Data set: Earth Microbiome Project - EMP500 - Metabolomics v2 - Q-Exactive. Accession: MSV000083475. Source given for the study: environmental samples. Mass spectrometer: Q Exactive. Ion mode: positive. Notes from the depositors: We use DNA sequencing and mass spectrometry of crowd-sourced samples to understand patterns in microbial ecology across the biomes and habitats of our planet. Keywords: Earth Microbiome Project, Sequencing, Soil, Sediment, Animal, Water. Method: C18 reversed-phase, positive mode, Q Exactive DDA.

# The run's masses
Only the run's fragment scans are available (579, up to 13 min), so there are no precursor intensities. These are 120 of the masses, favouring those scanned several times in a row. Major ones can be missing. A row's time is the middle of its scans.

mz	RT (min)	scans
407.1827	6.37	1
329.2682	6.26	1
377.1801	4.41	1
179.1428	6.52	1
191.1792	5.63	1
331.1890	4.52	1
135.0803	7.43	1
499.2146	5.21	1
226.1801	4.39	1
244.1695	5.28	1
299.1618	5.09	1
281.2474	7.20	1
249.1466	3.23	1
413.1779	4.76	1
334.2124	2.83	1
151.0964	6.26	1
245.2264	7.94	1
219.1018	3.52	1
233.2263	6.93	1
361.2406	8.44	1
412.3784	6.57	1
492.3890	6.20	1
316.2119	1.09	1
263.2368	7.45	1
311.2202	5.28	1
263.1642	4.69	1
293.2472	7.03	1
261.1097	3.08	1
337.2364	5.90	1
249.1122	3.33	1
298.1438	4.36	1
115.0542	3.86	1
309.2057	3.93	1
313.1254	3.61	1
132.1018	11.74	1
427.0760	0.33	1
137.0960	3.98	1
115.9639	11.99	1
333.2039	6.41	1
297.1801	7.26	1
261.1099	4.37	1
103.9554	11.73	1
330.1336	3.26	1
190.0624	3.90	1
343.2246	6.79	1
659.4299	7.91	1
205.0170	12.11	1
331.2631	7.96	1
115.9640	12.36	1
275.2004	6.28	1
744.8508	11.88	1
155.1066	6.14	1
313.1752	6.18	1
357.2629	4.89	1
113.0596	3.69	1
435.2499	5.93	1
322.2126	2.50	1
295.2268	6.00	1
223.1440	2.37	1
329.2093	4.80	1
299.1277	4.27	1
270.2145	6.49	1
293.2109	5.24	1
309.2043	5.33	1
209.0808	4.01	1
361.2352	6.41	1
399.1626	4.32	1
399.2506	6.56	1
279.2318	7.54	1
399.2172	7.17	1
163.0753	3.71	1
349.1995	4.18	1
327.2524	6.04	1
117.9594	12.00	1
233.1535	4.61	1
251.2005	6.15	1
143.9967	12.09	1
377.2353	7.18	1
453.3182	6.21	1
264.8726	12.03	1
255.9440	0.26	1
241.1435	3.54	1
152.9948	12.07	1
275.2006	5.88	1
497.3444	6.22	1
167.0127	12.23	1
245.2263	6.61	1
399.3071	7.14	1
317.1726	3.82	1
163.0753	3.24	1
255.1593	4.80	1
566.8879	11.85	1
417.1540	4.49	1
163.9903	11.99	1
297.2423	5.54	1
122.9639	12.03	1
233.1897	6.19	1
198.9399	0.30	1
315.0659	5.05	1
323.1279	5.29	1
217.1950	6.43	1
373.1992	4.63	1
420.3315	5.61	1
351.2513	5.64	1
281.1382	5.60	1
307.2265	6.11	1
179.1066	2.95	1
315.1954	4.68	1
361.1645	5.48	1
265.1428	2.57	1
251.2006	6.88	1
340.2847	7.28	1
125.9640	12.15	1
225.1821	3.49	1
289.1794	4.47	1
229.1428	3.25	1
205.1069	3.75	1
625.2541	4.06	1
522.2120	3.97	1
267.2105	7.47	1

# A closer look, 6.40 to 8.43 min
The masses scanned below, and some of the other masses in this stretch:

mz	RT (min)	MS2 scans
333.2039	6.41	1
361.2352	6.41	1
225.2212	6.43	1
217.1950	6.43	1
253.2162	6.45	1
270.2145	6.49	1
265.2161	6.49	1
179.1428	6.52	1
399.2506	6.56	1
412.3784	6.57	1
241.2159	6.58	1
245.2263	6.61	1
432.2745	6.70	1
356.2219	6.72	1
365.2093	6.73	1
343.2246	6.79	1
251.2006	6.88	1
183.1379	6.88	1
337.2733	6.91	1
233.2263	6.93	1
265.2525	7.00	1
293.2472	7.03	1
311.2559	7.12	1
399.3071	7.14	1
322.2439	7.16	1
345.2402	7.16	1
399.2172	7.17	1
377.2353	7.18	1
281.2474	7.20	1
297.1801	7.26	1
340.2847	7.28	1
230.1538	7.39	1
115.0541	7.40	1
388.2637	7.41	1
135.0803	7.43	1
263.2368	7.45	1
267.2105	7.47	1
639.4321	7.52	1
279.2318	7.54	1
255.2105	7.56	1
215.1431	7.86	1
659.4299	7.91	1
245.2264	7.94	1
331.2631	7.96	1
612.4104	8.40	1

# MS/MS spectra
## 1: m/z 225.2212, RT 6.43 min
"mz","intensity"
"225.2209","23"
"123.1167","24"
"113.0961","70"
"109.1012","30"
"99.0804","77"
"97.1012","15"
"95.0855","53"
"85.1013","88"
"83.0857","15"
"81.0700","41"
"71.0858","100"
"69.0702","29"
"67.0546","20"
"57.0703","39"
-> The ion is C15H29O+. Confidence 1.00.
Peaks:
  225.2209 C15H29O+ precursor
  123.1167 C9H15+ (loss of C6H14O)
  113.0961 C7H13O+ (loss of C8H16)
  109.1012 C8H13+ (loss of C7H16O)
  99.0804 C6H11O+ (loss of C9H18)
  97.1012 C7H13+ (loss of C8H16O)
  95.0855 C7H11+ (loss of C8H18O)
  85.1013 C6H13+ (loss of C9H16O)
  83.0857 C6H11+ (loss of C9H18O)
  81.0700 C6H9+ (loss of C9H20O)
  71.0858 C5H11+ (loss of C10H18O)
  69.0702 C5H9+ (loss of C10H20O)
  67.0546 C5H7+ (loss of C10H22O)
  57.0703 C4H9+ (loss of C11H20O)

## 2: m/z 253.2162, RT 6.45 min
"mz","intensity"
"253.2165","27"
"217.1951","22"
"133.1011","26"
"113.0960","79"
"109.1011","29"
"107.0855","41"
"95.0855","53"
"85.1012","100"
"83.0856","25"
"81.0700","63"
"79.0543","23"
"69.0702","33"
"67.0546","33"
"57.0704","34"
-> Tentatively 10-keto palmitic acid, CCCCCCC(=O)CCCCCCCCC(=O)O (C16H30O3, [M+H-H2O]+). Confidence 0.58. Likely class: Fatty Acyls.
Peaks:
  253.2165 C16H29O2+ precursor
  217.1951 C16H25+ (loss of 2 H2O)
  133.1011 C10H13+
  113.0960 C7H13O+ (loss of C9H16O)
  109.1011 C8H13+ (loss of C8H16O2)
  107.0855 C8H11+ (loss of C8H18O2)
  95.0855 C7H11+ (loss of C9H18O2)
  85.1012 C6H13+ (loss of C10H16O2)
  83.0856 C6H11+ (loss of C10H18O2)
  81.0700 C6H9+ (loss of C10H20O2)
  79.0543 C6H7+ (loss of C10H22O2)
  69.0702 C5H9+ (loss of C11H20O2)
  67.0546 C5H7+ (loss of C11H22O2)
  57.0704 C4H9+ (loss of C12H20O2)
Candidates for C16H30O3 [M+H-H2O]+, with the chance of each:
  10-keto palmitic acid, CCCCCCC(=O)CCCCCCCCC(=O)O: 0.58
  not listed: 0.42

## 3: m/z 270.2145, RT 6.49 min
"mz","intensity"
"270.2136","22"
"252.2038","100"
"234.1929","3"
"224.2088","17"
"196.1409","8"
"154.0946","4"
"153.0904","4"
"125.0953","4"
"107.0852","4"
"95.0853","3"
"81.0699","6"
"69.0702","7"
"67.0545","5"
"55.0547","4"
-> Losses from the precursor: H2O to 252.2038, CH2O2 to 224.2088. Fragments with one fitting formula: 69.0702 C5H9+.

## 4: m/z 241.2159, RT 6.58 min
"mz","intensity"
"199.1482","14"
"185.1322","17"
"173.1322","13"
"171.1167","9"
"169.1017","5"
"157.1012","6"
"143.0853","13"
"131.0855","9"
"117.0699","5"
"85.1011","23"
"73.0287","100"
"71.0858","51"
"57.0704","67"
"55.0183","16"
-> Likely formula C15H28O2 ([M+H]+, ion C15H29O2+). Confidence 0.93.
Peaks:
  85.1011 C6H13+ (loss of C9H16O2)
  73.0287 C3H5O2+ (loss of C12H24)
  71.0858 C5H11+ (loss of C10H18O2)
  57.0704 C4H9+ (loss of C11H20O2)
  55.0183 C3H3O+ (loss of C12H26O)
Candidates for C15H28O2 [M+H]+, with the chance of each:
  Dodecyl acrylate, C=CC(=O)OCCCCCCCCCCCC: 0.12
  not listed: 0.88

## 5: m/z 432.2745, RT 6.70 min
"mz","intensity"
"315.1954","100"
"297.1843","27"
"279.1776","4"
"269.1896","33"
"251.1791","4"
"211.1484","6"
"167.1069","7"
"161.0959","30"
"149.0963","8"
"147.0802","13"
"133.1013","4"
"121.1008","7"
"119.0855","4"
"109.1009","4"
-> The ion is C25H38NO5+. Confidence 1.00. Likely class: Prenol lipids.
Peaks:
  315.1954 C20H27O3+ (loss of C5H11NO2)
  297.1843 C20H25O2+ (loss of C5H13NO3)
  269.1896 C19H25O+ (loss of C6H13NO4)
  251.1791 C19H23+ (loss of C6H15NO5)
  211.1484 C16H19+
  167.1069 C10H15O2+
  161.0959 C11H13O+
  149.0963 C10H13O+
  147.0802 C10H11O+
  121.1008 C9H13+

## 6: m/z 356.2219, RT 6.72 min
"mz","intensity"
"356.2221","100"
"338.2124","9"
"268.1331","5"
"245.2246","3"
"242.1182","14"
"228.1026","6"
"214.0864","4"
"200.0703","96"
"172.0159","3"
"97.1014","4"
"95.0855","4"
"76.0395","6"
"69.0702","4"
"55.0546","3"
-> The ion is C22H30NO3+. Confidence 1.00. Likely class: Pyridines and derivatives.
Peaks:
  356.2221 C22H30NO3+ precursor
  268.1331 C17H18NO2+ (loss of C5H12O)
  242.1182 C15H16NO2+ (loss of C7H14O)
  228.1026 C14H14NO2+ (loss of C8H16O)
  214.0864 C13H12NO2+ (loss of C9H18O)
  200.0703 C12H10NO2+ (loss of C10H20O)
  95.0855 C7H11+
  76.0395 C2H6NO2+
  69.0702 C5H9+

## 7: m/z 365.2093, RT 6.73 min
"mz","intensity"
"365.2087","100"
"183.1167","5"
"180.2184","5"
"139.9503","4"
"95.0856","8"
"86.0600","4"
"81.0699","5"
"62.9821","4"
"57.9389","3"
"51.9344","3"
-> The ion is C22H30NaO3+. This ion alone may not settle the call.

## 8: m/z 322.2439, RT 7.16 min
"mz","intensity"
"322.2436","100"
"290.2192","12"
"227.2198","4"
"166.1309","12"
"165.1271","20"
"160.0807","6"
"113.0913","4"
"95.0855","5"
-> Fragments with one fitting formula: 95.0855 C7H11+.

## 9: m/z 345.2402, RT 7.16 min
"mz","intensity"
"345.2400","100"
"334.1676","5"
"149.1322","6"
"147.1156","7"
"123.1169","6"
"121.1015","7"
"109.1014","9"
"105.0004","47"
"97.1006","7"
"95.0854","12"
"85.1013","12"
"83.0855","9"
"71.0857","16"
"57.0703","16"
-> Likely formula C20H34O3 ([M+Na]+, ion C20H34NaO3+). This scan alone may not settle the call. Confidence 0.91.
Peaks:
  345.2400 C20H34NaO3+ precursor
  149.1322 C11H17+ (loss of C9H17NaO3)
  123.1169 C9H15+
  121.1015 C9H13+
  109.1014 C8H13+
  97.1006 C7H13+
  95.0854 C7H11+
  85.1013 C6H13+
  83.0855 C6H11+
  71.0857 C5H11+
  57.0703 C4H9+

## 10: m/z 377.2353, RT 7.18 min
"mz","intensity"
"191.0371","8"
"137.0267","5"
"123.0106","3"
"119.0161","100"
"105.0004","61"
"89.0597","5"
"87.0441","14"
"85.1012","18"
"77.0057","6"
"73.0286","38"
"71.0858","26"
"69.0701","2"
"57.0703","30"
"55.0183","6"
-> Likely formula C19H36O5S ([M+H]+, ion C19H37O5S+). Confidence 0.89. Likely class: Carboxylic acids and derivatives.
Peaks:
  191.0371 C7H11O4S+ (loss of C12H26O)
  137.0267 C4H9O3S+
  119.0161 C4H7O2S+
  105.0004 C3H5O2S+
  87.0441 C4H7O2+
  85.1012 C6H13+
  77.0057 C2H5OS+
  73.0286 C3H5O2+
  71.0858 C5H11+
  57.0703 C4H9+
  55.0183 C3H3O+

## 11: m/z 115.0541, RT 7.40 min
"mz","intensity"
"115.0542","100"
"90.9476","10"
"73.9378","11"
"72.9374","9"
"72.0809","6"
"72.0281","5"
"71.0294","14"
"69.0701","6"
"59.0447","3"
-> Unassigned.

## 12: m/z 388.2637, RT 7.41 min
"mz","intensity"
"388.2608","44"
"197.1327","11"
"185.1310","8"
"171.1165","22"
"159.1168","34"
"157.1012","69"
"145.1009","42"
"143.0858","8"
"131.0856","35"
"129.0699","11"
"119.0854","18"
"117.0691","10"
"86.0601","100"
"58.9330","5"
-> The ion is C27H34NO+. Confidence 0.96.
Peaks:
  388.2608 C27H34NO+ precursor
  197.1327 C15H17+ (loss of C12H17NO)
  171.1165 C13H15+
  159.1168 C12H15+
  157.1012 C12H13+
  145.1009 C11H13+
  143.0858 C11H11+
  131.0856 C10H11+
  129.0699 C10H9+
  119.0854 C9H11+
  117.0691 C9H9+
  86.0601 C4H8NO+

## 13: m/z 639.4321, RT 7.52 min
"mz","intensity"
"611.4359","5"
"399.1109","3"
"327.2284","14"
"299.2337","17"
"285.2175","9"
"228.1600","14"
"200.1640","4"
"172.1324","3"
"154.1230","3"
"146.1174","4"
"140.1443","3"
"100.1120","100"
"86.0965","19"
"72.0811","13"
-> Likely formula C33H58N4O8 ([M+H]+, ion C33H59N4O8+). Confidence 0.97. Likely class: Peptidomimetics.
Peaks:
  611.4359 C32H59N4O7+ (loss of CO)
  327.2284 C17H31N2O4+
  299.2337 C16H31N2O3+
  285.2175 C15H29N2O3+
  228.1600 C12H22NO3+
  146.1174 C7H16NO2+
  100.1120 C6H14N+
  86.0965 C5H12N+
  72.0811 C4H10N+

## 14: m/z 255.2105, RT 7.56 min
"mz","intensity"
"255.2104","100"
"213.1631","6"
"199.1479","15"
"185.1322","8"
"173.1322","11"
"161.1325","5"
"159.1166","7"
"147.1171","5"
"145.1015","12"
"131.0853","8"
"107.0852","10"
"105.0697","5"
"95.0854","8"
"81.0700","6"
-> The ion is C19H27+. Confidence 1.00.
Peaks:
  255.2104 C19H27+ precursor
  213.1631 C16H21+ (loss of C3H6)
  199.1479 C15H19+ (loss of C4H8)
  185.1322 C14H17+ (loss of C5H10)
  173.1322 C13H17+ (loss of C6H10)
  161.1325 C12H17+ (loss of C7H10)
  159.1166 C12H15+ (loss of C7H12)
  147.1171 C11H15+ (loss of C8H12)
  145.1015 C11H13+ (loss of C8H14)
  131.0853 C10H11+ (loss of C9H16)
  107.0852 C8H11+ (loss of C11H16)
  105.0697 C8H9+ (loss of C11H18)
  95.0854 C7H11+ (loss of C12H16)
  81.0700 C6H9+ (loss of C13H18)

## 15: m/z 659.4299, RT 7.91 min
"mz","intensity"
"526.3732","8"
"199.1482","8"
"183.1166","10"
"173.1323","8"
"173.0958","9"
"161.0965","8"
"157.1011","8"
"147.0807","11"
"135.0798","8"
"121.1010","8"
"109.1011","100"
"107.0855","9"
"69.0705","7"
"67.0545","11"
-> [M+H]+ of C42H58O6, probably Fucoxanthin, CC(=O)OC1CC(C)(C)C(=C=CC(C)=CC=CC(C)=CC=CC=C(C)C=CC=C(C)C(=O)CC23OC2(C)CC(O)CC3(C)C)C(C)(O)C1. Confidence 0.81. Likely class: Prenol lipids.
Peaks:
  199.1482 C15H19+
  183.1166 C14H15+
  173.1323 C13H17+
  173.0958 C12H13O+
  161.0965 C11H13O+
  157.1011 C12H13+
  147.0807 C10H11O+
  135.0798 C9H11O+
  121.1010 C9H13+
  109.1011 C8H13+
  107.0855 C8H11+
  69.0705 C5H9+
  67.0545 C5H7+
Candidates for C42H58O6 [M+H]+, with the chance of each:
  Fucoxanthin, CC(=O)OC1CC(C)(C)C(=C=CC(C)=CC=CC(C)=CC=CC=C(C)C=CC=C(C)C(=O)CC23OC2(C)CC(O)CC3(C)C)C(C)(O)C1: 0.81
  CC(=O)OC1CC(O)C(=C=C(C)C(C)=CC=CC(C)=CC=CC=C(C)C=CC=C(C)C(=O)CC23OC2(C)CC(O)CC3(C)C)C(C)(C)C1: 0.06
  not listed: 0.13

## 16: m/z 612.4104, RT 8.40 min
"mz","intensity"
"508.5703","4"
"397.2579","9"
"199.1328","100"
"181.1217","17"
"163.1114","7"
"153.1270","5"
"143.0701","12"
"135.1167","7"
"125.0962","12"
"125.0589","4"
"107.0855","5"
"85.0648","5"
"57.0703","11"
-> Likely formula C33H54O9 ([M+NH4]+, ion C33H58NO9+). Confidence 0.98. Likely class: Macrolides and analogues.
Peaks:
  397.2579 C22H37O6+
  199.1328 C11H19O3+
  181.1217 C11H17O2+
  163.1114 C11H15O+
  153.1270 C10H17O+
  143.0701 C7H11O3+
  135.1167 C10H15+
  125.0962 C8H13O+
  125.0589 C7H9O2+
  107.0855 C8H11+
  85.0648 C5H9O+
  57.0703 C4H9+
Candidates for C33H54O9 [M+NH4]+, with the chance of each:
  CCC1CC2CCC(O2)C(C)C(=O)OC(CC)CC2CCC(O2)C(C)C(=O)OC(CC)CC2CCC(O2)C(C)C(=O)O1 (in silico): 0.16
  not listed: 0.84

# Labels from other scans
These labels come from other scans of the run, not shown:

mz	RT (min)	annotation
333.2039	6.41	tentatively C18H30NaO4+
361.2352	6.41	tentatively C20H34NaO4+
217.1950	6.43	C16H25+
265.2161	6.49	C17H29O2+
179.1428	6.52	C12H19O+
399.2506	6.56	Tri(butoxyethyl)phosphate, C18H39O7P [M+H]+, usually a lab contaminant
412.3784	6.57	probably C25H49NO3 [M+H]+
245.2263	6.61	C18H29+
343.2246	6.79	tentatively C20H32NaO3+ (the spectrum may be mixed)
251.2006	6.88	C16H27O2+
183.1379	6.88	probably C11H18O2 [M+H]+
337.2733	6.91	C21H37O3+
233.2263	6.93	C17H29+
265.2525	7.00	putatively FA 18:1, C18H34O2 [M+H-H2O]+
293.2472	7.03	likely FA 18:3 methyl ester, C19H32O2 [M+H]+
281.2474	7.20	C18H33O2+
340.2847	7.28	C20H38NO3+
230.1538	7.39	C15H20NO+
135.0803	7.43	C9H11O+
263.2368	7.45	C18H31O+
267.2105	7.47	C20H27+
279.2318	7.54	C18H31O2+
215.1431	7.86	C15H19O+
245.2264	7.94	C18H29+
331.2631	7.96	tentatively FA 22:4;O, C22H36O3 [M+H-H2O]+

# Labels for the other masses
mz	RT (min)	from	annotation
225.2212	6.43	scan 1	C15H29O+
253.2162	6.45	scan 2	tentatively 10-keto palmitic acid, C16H30O3 [M+H-H2O]+
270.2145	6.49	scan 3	unlabelled
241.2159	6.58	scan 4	probably C15H28O2 [M+H]+
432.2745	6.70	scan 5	C25H38NO5+
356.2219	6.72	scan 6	C22H30NO3+
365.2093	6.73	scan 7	probably C22H30NaO3+
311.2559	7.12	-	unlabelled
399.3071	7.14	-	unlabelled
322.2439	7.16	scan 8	unlabelled
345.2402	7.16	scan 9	probably C20H34O3 [M+Na]+
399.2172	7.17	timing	probably [M+Na]+ of the molecule that gives 377.2353 (C19H36O5S)
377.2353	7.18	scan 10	probably C19H36O5S [M+H]+
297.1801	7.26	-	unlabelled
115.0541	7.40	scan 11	unlabelled
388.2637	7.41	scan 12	C27H34NO+
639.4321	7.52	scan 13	probably C33H58N4O8 [M+H]+
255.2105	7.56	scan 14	C19H27+
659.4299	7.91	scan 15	likely Fucoxanthin, C42H58O6 [M+H]+
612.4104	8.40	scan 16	probably C33H54O9 [M+NH4]+

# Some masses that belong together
- At 7.18 min, 2 masses probably come from one molecule, C19H36O5S: 377.2353 [M+H]+ and 399.2172 [M+Na]+.